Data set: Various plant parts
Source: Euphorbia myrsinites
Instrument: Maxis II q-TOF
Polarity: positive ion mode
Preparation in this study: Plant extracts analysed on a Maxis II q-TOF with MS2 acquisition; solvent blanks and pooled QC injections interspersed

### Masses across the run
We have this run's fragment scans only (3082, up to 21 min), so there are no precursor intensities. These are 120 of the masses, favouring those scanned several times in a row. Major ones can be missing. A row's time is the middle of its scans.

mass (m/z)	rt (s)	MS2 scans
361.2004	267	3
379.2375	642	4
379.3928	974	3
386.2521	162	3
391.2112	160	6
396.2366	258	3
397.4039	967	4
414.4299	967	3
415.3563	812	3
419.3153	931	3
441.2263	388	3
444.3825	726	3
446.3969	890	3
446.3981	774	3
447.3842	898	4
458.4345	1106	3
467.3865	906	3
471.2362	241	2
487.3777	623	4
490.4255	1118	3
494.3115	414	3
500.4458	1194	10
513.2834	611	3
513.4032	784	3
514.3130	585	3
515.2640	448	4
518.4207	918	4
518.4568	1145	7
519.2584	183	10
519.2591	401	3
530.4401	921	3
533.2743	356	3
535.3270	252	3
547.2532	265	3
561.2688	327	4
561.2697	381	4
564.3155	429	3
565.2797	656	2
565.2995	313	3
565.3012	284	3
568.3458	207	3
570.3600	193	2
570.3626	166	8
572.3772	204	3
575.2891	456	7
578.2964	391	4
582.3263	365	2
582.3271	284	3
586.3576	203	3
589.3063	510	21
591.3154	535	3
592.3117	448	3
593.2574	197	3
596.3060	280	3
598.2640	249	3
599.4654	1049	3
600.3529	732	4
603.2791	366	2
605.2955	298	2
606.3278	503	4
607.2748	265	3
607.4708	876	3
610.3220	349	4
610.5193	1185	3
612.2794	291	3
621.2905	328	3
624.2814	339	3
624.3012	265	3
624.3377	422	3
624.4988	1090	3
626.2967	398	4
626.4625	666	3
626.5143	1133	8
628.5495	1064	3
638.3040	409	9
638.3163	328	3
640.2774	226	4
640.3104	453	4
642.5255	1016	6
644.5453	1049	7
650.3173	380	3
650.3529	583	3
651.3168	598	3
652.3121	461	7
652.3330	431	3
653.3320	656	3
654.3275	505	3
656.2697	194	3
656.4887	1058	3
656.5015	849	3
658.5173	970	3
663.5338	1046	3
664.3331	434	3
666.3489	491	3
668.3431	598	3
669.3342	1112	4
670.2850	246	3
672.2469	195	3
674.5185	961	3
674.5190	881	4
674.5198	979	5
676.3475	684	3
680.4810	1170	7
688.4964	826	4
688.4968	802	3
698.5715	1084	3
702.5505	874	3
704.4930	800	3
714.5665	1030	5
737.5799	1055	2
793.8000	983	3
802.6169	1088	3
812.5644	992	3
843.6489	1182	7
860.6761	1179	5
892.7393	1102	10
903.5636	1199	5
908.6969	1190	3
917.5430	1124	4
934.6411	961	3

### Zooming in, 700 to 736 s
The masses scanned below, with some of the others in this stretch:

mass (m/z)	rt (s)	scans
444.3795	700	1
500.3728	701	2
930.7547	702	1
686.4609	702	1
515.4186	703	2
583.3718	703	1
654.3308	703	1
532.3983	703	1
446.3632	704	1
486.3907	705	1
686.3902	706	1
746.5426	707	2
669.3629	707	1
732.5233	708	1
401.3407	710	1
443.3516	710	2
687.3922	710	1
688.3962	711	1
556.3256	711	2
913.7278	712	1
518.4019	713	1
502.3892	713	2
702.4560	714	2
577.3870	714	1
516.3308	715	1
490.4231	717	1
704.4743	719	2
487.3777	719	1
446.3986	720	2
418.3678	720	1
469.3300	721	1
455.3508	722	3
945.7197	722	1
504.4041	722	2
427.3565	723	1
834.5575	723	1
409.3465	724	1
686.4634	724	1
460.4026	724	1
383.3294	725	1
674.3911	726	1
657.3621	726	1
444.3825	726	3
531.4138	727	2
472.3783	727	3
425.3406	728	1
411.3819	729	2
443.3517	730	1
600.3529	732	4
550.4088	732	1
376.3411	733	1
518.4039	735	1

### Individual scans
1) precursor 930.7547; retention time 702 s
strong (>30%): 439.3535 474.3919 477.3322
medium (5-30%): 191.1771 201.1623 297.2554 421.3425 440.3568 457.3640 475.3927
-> Tentative composition C60H100NO6+. (p = 0.74). Likely class: Glycerolipids.
Peaks:
201.1623 C15H21+
297.2554 C22H33+
421.3425 C30H45O+
439.3535 C30H47O2+
457.3640 C30H49O3+
474.3919 C30H52NO3+
477.3322 C32H45O3+

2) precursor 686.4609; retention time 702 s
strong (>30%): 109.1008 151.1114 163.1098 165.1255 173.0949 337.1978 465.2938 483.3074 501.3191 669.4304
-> Tentative composition C40H64NO8+. (p = 0.72).
Peaks:
109.1008 C8H13+
151.1114 C10H15O+
173.0949 C12H13O+
337.1978 C19H29O5+
483.3074 C30H43O5+
501.3191 C30H45O6+
669.4304 C40H61O8+ loss of NH3

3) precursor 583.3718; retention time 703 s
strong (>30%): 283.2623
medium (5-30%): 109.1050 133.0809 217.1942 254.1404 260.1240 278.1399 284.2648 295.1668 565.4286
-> Ion formula C34H51N2O6+; adduct and structure open. Another ion of the same compound would help confirm this. (p = 0.95).
Peaks:
217.1942 C16H25+
283.2623 C18H35O2+
295.1668 C20H23O2+

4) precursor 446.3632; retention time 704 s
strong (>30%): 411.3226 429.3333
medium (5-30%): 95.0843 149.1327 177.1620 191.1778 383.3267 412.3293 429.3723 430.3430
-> Likely formula C28H44O3 ([M+NH4]+, ion C28H48NO3+). (p = 0.93).
Peaks:
95.0843 C7H11+
177.1620 C13H21+
191.1778 C14H23+
411.3226 C28H43O2+ loss of H2O + NH3
412.3293 C28H44O2+•
429.3333 C28H45O3+ loss of NH3
430.3430 C28H46O3+•

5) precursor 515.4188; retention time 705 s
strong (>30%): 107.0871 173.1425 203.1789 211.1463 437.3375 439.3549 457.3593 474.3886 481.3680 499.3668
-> Tentative composition C32H55N2O3+. Another ion of the same compound would help confirm this.

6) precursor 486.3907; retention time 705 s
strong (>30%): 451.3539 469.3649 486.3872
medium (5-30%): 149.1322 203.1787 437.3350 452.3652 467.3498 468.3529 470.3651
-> Ranked ion formulas (unconfirmed): C31H52NO3+ 0.43. Precursor loses NH3 to 469.3649, H2O + NH3 to 451.3539.

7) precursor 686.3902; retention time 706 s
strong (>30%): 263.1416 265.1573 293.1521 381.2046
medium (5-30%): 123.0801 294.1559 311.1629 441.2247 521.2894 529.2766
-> Likely formula C38H52O10 ([M+NH4]+, ion C38H56NO10+). (p = 0.95). Likely class: Prenol lipids.
Peaks:
123.0801 C8H11O+
263.1416 C19H19O+
265.1573 C19H21O+
293.1521 C20H21O2+
311.1629 C20H23O3+
381.2046 C24H29O4+
441.2247 C26H33O6+
521.2894 C32H41O6+
529.2766 C30H41O8+

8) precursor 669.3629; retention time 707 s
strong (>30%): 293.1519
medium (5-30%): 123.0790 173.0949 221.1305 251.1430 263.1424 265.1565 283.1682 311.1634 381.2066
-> Comes out with scan 7, and the two masses fit one molecule, C38H52O10, as [M+NH4]+ there and [M+H]+ here. The ion is then C38H53O10+.
Peaks:
123.0790 C8H11O+
173.0949 C12H13O+
221.1305 C17H17+
251.1430 C18H19O+
263.1424 C19H19O+
265.1565 C19H21O+
283.1682 C19H23O2+
293.1519 C20H21O2+
311.1634 C20H23O3+
381.2066 C24H29O4+

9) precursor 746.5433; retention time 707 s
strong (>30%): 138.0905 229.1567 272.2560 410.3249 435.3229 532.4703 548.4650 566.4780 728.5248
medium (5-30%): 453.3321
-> Tentatively the lipid HexCer 34:2;O5 (C40H75NO11, [M+H]+). (p = 0.53).
Peaks:
138.0905 C8H12NO+
229.1567 C16H21O+
272.2560 C16H34NO2+
410.3249 C24H44NO4+
532.4703 C34H62NO3+
548.4650 C34H62NO4+
566.4780 C34H64NO5+
728.5248 C40H74NO10+ loss of H2O

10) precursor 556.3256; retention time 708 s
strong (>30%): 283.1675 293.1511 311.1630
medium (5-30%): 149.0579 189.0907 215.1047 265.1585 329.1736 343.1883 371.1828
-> Tentative composition C32H46NO7+. (p = 0.79).
Peaks:
189.0907 C12H13O2+
215.1047 C14H15O2+
265.1585 C19H21O+
283.1675 C19H23O2+
293.1511 C20H21O2+
311.1630 C20H23O3+
329.1736 C20H25O4+
343.1883 C21H27O4+
371.1828 C22H27O5+

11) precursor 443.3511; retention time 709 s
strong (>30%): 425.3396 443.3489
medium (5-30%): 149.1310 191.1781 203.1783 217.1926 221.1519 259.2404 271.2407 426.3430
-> Ion formula C29H47O3+; adduct and structure open. (p = 1.00).
Peaks:
191.1781 C14H23+
203.1783 C15H23+
221.1519 C14H21O2+
259.2404 C19H31+
271.2407 C20H31+
425.3396 C29H45O2+ loss of H2O
443.3489 C29H47O3+ precursor

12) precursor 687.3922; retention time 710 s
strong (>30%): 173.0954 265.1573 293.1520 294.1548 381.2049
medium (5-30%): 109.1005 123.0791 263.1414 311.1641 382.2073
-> Tentative composition C38H56NO10+. What was isolated is the M+1 isotope of that ion. (p = 0.89)

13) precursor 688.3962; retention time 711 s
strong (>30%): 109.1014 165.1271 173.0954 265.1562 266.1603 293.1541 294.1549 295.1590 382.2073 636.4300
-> Tentative composition C38H56NO10+. What was isolated is the M+2 isotope of that ion. (p = 0.56)

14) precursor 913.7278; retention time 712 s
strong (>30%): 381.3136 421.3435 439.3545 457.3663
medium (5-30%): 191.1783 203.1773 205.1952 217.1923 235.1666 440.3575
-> Tentative composition C60H97O6+. (p = 0.80).
Peaks:
191.1783 C14H23+
203.1773 C15H23+
205.1952 C15H25+
381.3136 C27H41O+
421.3435 C30H45O+
439.3545 C30H47O2+
457.3663 C30H49O3+

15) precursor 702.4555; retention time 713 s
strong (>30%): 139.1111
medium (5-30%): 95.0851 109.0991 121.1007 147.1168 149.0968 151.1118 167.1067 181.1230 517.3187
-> Small ions: 167.1067 C10H15O2+, 151.1118 C10H15O+, 147.1168 C11H15+, 95.0851 C7H11+.

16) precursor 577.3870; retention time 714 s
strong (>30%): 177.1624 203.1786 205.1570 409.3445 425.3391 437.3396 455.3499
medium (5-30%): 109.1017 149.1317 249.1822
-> Likely formula C37H52O5 ([M+H]+, ion C37H53O5+). (p = 0.80).
Peaks:
177.1624 C13H21+
203.1786 C15H23+
205.1570 C14H21O+
249.1822 C16H25O2+
409.3445 C29H45O+
425.3391 C29H45O2+
437.3396 C30H45O2+
455.3499 C30H47O3+

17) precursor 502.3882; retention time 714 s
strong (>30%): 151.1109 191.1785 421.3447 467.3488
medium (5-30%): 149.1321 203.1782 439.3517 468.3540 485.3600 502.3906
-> Likely formula C31H48O4 ([M+NH4]+, ion C31H52NO4+). (p = 0.92).
Peaks:
151.1109 C10H15O+
191.1785 C14H23+
203.1782 C15H23+
421.3447 C30H45O+
467.3488 C31H47O3+ loss of H2O + NH3
485.3600 C31H49O4+ loss of NH3
502.3906 C31H52NO4+ precursor

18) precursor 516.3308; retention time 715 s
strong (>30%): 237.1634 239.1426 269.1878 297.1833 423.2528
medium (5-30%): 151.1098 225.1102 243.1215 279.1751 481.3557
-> Tentative composition C30H46NO6+. (p = 0.81).
Peaks:
225.1102 C12H17O4+
237.1634 C18H21+
239.1426 C17H19O+
243.1215 C12H19O5+
269.1878 C19H25O+
297.1833 C20H25O2+
423.2528 C27H35O4+

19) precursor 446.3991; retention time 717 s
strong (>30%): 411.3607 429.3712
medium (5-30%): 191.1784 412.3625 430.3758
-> Ion formula C29H52NO2+; adduct and structure open. (p = 1.00).
Peaks:
191.1784 C14H23+
411.3607 C29H47O+ loss of H2O + NH3
429.3712 C29H49O2+ loss of NH3

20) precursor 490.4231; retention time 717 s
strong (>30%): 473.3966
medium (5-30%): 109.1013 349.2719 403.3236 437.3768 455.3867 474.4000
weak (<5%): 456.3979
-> Likely formula C31H52O3 ([M+NH4]+, ion C31H56NO3+). (p = 0.80).
Peaks:
109.1013 C8H13+
349.2719 C22H37O3+
437.3768 C31H49O+ loss of 2 H2O + NH3
455.3867 C31H51O2+ loss of H2O + NH3
473.3966 C31H53O3+ loss of NH3

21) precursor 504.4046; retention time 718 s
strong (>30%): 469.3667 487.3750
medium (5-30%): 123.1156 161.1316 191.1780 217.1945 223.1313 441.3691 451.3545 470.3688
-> Likely formula C31H50O4 ([M+NH4]+, ion C31H54NO4+). (p = 0.91).
Peaks:
123.1156 C9H15+
191.1780 C14H23+
217.1945 C16H25+
223.1313 C13H19O3+
441.3691 C30H49O2+ loss of CH5NO2
451.3545 C31H47O2+ loss of 2 H2O + NH3
469.3667 C31H49O3+ loss of H2O + NH3
487.3750 C31H51O4+ loss of NH3

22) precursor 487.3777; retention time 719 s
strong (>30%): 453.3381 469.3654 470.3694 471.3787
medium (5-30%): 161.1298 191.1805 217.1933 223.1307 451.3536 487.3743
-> Ion formula C31H51O4+; adduct and structure open. (p = 0.98).
Peaks:
217.1933 C16H25+
223.1307 C13H19O3+
451.3536 C31H47O2+ loss of 2 H2O
469.3654 C31H49O3+ loss of H2O
487.3743 C31H51O4+ precursor

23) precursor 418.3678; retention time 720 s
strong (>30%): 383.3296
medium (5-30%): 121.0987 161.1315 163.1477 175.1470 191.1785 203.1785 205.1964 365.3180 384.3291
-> Likely formula C27H44O2 ([M+NH4]+, ion C27H48NO2+). (p = 0.98).
Peaks:
163.1477 C12H19+
175.1470 C13H19+
191.1785 C14H23+
203.1785 C15H23+
365.3180 C27H41+ loss of 2 H2O + NH3
383.3296 C27H43O+ loss of H2O + NH3

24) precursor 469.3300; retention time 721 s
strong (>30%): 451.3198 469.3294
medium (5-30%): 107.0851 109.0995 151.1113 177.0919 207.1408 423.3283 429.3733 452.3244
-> Ion formula C30H45O4+; adduct and structure open. (p = 1.00).
Peaks:
107.0851 C8H11+
151.1113 C10H15O+
451.3198 C30H43O3+ loss of H2O
469.3294 C30H45O4+ precursor

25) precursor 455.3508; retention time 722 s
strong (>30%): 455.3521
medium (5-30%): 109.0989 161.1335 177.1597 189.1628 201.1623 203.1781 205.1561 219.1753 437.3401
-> Ion formula C30H47O3+; adduct and structure open. (p = 1.00).
Peaks:
189.1628 C14H21+
201.1623 C15H21+
203.1781 C15H23+
437.3401 C30H45O2+ loss of H2O
455.3521 C30H47O3+ precursor

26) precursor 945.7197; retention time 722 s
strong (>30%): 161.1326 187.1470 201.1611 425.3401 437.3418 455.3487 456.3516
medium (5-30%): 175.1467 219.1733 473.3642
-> Unassigned.

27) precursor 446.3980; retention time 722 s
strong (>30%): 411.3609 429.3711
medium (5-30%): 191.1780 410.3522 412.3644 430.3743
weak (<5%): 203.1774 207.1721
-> Ion formula C29H52NO2+; adduct and structure open. (p = 1.00).
Peaks:
191.1780 C14H23+
203.1774 C15H23+
411.3609 C29H47O+ loss of H2O + NH3
429.3711 C29H49O2+ loss of NH3

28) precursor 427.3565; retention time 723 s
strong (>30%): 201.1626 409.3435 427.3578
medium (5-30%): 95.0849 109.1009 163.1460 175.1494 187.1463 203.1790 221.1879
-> Ion formula C29H47O2+; adduct and structure open. (p = 1.00).
Peaks:
95.0849 C7H11+
109.1009 C8H13+
187.1463 C14H19+
201.1626 C15H21+
203.1790 C15H23+
221.1879 C15H25O+
409.3435 C29H45O+ loss of H2O
427.3578 C29H47O2+ precursor

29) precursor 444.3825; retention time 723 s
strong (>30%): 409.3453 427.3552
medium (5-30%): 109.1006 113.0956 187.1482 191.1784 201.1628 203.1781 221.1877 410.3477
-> Ion formula C29H50NO2+; adduct and structure open. (p = 0.99).
Peaks:
109.1006 C8H13+
113.0956 C7H13O+
187.1482 C14H19+
191.1784 C14H23+
201.1628 C15H21+
203.1781 C15H23+
221.1877 C15H25O+
409.3453 C29H45O+ loss of H2O + NH3
427.3552 C29H47O2+ loss of NH3

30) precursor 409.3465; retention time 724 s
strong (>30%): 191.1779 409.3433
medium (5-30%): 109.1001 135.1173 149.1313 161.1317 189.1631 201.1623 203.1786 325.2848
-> Ion formula C29H45O+; adduct and structure open. May be an in-source fragment. (p = 0.94).
Peaks:
109.1001 C8H13+
189.1631 C14H21+
191.1779 C14H23+
201.1623 C15H21+
203.1786 C15H23+
409.3433 C29H45O+ precursor

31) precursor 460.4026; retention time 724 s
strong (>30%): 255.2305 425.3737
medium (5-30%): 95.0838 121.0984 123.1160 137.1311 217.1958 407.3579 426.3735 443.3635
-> Small ions: 137.1311 C10H17+, 123.1160 C9H15+.

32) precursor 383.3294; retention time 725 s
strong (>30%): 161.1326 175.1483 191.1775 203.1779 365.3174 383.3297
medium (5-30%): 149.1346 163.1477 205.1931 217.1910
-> Ion formula C27H43O+; adduct and structure open. (p = 0.99).
Peaks:
163.1477 C12H19+
175.1483 C13H19+
191.1775 C14H23+
203.1779 C15H23+
205.1931 C15H25+
365.3174 C27H41+ loss of H2O
383.3297 C27H43O+ precursor

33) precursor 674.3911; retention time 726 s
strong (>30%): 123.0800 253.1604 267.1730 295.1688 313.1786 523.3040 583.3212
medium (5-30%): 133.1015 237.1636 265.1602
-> Small ions: 123.0800 C8H11O+.

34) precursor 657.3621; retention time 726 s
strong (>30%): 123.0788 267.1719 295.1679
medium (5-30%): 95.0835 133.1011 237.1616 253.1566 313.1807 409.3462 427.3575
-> Tentative composition C37H53O10+. (p = 0.78).
Peaks:
237.1616 C18H21+
253.1566 C18H21O+
267.1719 C19H23O+
295.1679 C20H23O2+
409.3462 C29H45O+
427.3575 C29H47O2+

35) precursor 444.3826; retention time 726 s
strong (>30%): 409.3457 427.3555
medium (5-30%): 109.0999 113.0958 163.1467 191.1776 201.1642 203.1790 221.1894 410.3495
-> Ion formula C29H50NO2+; adduct and structure open. (p = 0.99).
Peaks:
109.0999 C8H13+
113.0958 C7H13O+
163.1467 C12H19+
191.1776 C14H23+
203.1790 C15H23+
221.1894 C15H25O+
409.3457 C29H45O+ loss of H2O + NH3
427.3555 C29H47O2+ loss of NH3

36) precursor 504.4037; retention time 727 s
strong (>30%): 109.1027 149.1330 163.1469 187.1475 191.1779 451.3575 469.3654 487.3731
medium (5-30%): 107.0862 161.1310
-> Ion formula C31H54NO4+; adduct and structure open. (p = 0.94).
Peaks:
163.1469 C12H19+
187.1475 C14H19+
191.1779 C14H23+
451.3575 C31H47O2+ loss of 2 H2O + NH3
469.3654 C31H49O3+ loss of H2O + NH3
487.3731 C31H51O4+ loss of NH3

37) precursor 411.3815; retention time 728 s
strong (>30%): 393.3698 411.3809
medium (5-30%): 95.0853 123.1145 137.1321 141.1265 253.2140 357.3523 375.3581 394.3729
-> Likely formula C26H50O3 ([M+H]+, ion C26H51O3+). (p = 0.83). Likely class: Fatty Acyls.
Peaks:
95.0853 C7H11+
137.1321 C10H17+
141.1265 C9H17O+
253.2140 C16H29O2+
375.3581 C26H47O+ loss of 2 H2O
393.3698 C26H49O2+ loss of H2O
411.3809 C26H51O3+ precursor

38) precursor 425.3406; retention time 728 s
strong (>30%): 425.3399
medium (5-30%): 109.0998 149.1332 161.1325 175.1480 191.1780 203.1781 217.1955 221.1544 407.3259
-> Ion formula C29H45O2+; adduct and structure open. (p = 1.00).
Possible structures for C29H46O3 [M+H-H2O]+ (probability):
C=C(C)C1CCC2(C(=O)O)CCC3C(CCC4C3(C)CCC3C(C)(C)C(O)CCC34C)C12, p=0.09
CC1(C(=O)O)CCC2(C)CCC3C(=CCC4C3(C)CCC3C(C)(C)C(O)CCC34C)C2C1, p=0.06
something else, p=0.85
Peaks:
109.0998 C8H13+
175.1480 C13H19+
191.1780 C14H23+
203.1781 C15H23+
425.3399 C29H45O2+ precursor

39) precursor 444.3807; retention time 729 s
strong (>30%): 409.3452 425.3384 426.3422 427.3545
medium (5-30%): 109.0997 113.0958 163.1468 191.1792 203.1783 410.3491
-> Likely formula C29H46O2 ([M+NH4]+, ion C29H50NO2+). (p = 0.92).
Peaks:
109.0997 C8H13+
113.0958 C7H13O+
163.1468 C12H19+
191.1792 C14H23+
203.1783 C15H23+
409.3452 C29H45O+ loss of H2O + NH3
427.3545 C29H47O2+ loss of NH3

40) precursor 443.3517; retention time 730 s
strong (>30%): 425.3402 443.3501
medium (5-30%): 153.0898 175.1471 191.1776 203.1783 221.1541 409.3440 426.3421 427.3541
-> Likely formula C29H46O3 ([M+H]+, ion C29H47O3+). (p = 0.84).
Peaks:
153.0898 C9H13O2+
175.1471 C13H19+
191.1776 C14H23+
203.1783 C15H23+
425.3402 C29H45O2+ loss of H2O
443.3501 C29H47O3+ precursor

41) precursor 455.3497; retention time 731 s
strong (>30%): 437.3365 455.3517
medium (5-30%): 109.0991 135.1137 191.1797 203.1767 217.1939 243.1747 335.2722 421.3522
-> Tentative composition C30H47O3+.

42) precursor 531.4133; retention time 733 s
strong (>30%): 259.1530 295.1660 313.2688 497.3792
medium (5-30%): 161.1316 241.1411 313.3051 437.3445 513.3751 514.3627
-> Unassigned.

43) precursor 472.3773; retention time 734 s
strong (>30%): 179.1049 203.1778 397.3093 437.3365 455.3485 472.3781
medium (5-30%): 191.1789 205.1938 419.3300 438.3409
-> Ion formula C30H50NO3+; adduct and structure open. (p = 0.93).
Possible structures for C30H46O3 [M+NH4]+ (probability):
Abruslactone A, CC12CC(OC1=O)C1(C)CCC3(C)C(=CCC4C5(C)CCC(O)C(C)(C)C5CCC43C)C1C2, p=0.15
3alpha-hydroxyolean-11-en-28,13beta-olide, CC1(C)CCC23CCC4(C)C5(C)CCC6C(C)(C)C(O)CCC6(C)C5C=CC4(OC2=O)C3C1, p=0.11
C=C(C)C1C2CC3(CCC4(C)C(CCC5C6(C)CCC(O)C(C)(C)C6CCC54C)C13)C(=O)O2, p=0.04
something else, p=0.70
Peaks:
179.1049 C11H15O2+
191.1789 C14H23+
203.1778 C15H23+
205.1938 C15H25+
397.3093 C27H41O2+ loss of C3H9NO
419.3300 C30H43O+ loss of 2 H2O + NH3
455.3485 C30H47O3+ loss of NH3
472.3781 C30H50NO3+ precursor

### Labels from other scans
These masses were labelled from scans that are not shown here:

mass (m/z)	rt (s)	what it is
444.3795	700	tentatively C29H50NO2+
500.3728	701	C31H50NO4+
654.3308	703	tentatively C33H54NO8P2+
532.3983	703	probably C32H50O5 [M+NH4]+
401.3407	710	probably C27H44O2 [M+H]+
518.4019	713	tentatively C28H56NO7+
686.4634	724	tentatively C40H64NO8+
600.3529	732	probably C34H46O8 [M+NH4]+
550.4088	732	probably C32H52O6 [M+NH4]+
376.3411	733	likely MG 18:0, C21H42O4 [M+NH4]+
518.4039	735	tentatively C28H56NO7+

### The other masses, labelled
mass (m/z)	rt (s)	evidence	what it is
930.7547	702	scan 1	tentatively C60H100NO6+
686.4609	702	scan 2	tentatively C40H64NO8+
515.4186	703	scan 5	tentatively C32H55N2O3+
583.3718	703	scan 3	probably C34H51N2O6+
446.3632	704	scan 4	probably C28H44O3 [M+NH4]+
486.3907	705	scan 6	unknown
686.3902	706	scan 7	probably C38H52O10 [M+NH4]+
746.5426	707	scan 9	tentatively HexCer 34:2;O5, C40H75NO11 [M+H]+
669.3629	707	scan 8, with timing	probably [M+H]+ of the molecule that gives 686.3902 (C38H52O10)
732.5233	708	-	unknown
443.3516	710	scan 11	C29H47O3+
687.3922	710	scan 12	perhaps an isotope peak of C38H56NO10+
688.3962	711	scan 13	perhaps an isotope peak of C38H56NO10+
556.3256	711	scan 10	tentatively C32H46NO7+
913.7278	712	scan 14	tentatively C60H97O6+
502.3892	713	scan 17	probably C31H48O4 [M+NH4]+
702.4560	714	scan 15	unknown
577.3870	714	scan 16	probably C37H52O5 [M+H]+
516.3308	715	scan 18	tentatively C30H46NO6+
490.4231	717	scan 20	probably C31H52O3 [M+NH4]+
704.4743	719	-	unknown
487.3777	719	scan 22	C31H51O4+
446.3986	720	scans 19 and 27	C29H52NO2+
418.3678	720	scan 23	probably C27H44O2 [M+NH4]+
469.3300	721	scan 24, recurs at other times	C30H45O4+ (perhaps background, or a peak's tail)
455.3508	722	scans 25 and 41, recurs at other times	C30H47O3+ (perhaps background, or a peak's tail)
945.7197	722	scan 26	unknown
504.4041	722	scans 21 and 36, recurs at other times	probably C31H50O4 [M+NH4]+ (perhaps background, or a peak's tail)
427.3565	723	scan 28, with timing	probably [M+H]+ of the molecule that gives 444.3825 (C29H46O2)
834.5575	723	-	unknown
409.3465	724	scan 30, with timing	probably [M+H-H2O]+ of the molecule that gives 444.3825 (C29H46O2)
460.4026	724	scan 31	unknown
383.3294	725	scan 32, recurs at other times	C27H43O+ (perhaps background, or a peak's tail)
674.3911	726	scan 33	unknown
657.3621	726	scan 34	tentatively C37H53O10+
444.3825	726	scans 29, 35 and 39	probably C29H46O2 [M+NH4]+
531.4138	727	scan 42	unknown
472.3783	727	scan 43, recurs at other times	C30H50NO3+ (perhaps background, or a peak's tail)
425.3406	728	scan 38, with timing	probably [M+H-H2O]+ of the molecule that gives 443.3517 (C29H46O3)
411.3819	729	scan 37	probably C26H50O3 [M+H]+
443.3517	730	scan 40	probably C29H46O3 [M+H]+

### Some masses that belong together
- At 706 s, 2 masses probably come from one molecule, C38H52O10: 686.3902 [M+NH4]+ and 669.3629 [M+H]+.
- At 726 s, 3 masses probably come from one molecule, C29H46O2: 444.3825 [M+NH4]+, 427.3565 [M+H]+ and 409.3465 [M+H-H2O]+.
- At 730 s, 2 masses probably come from one molecule, C29H46O3: 443.3517 [M+H]+ and 425.3406 [M+H-H2O]+.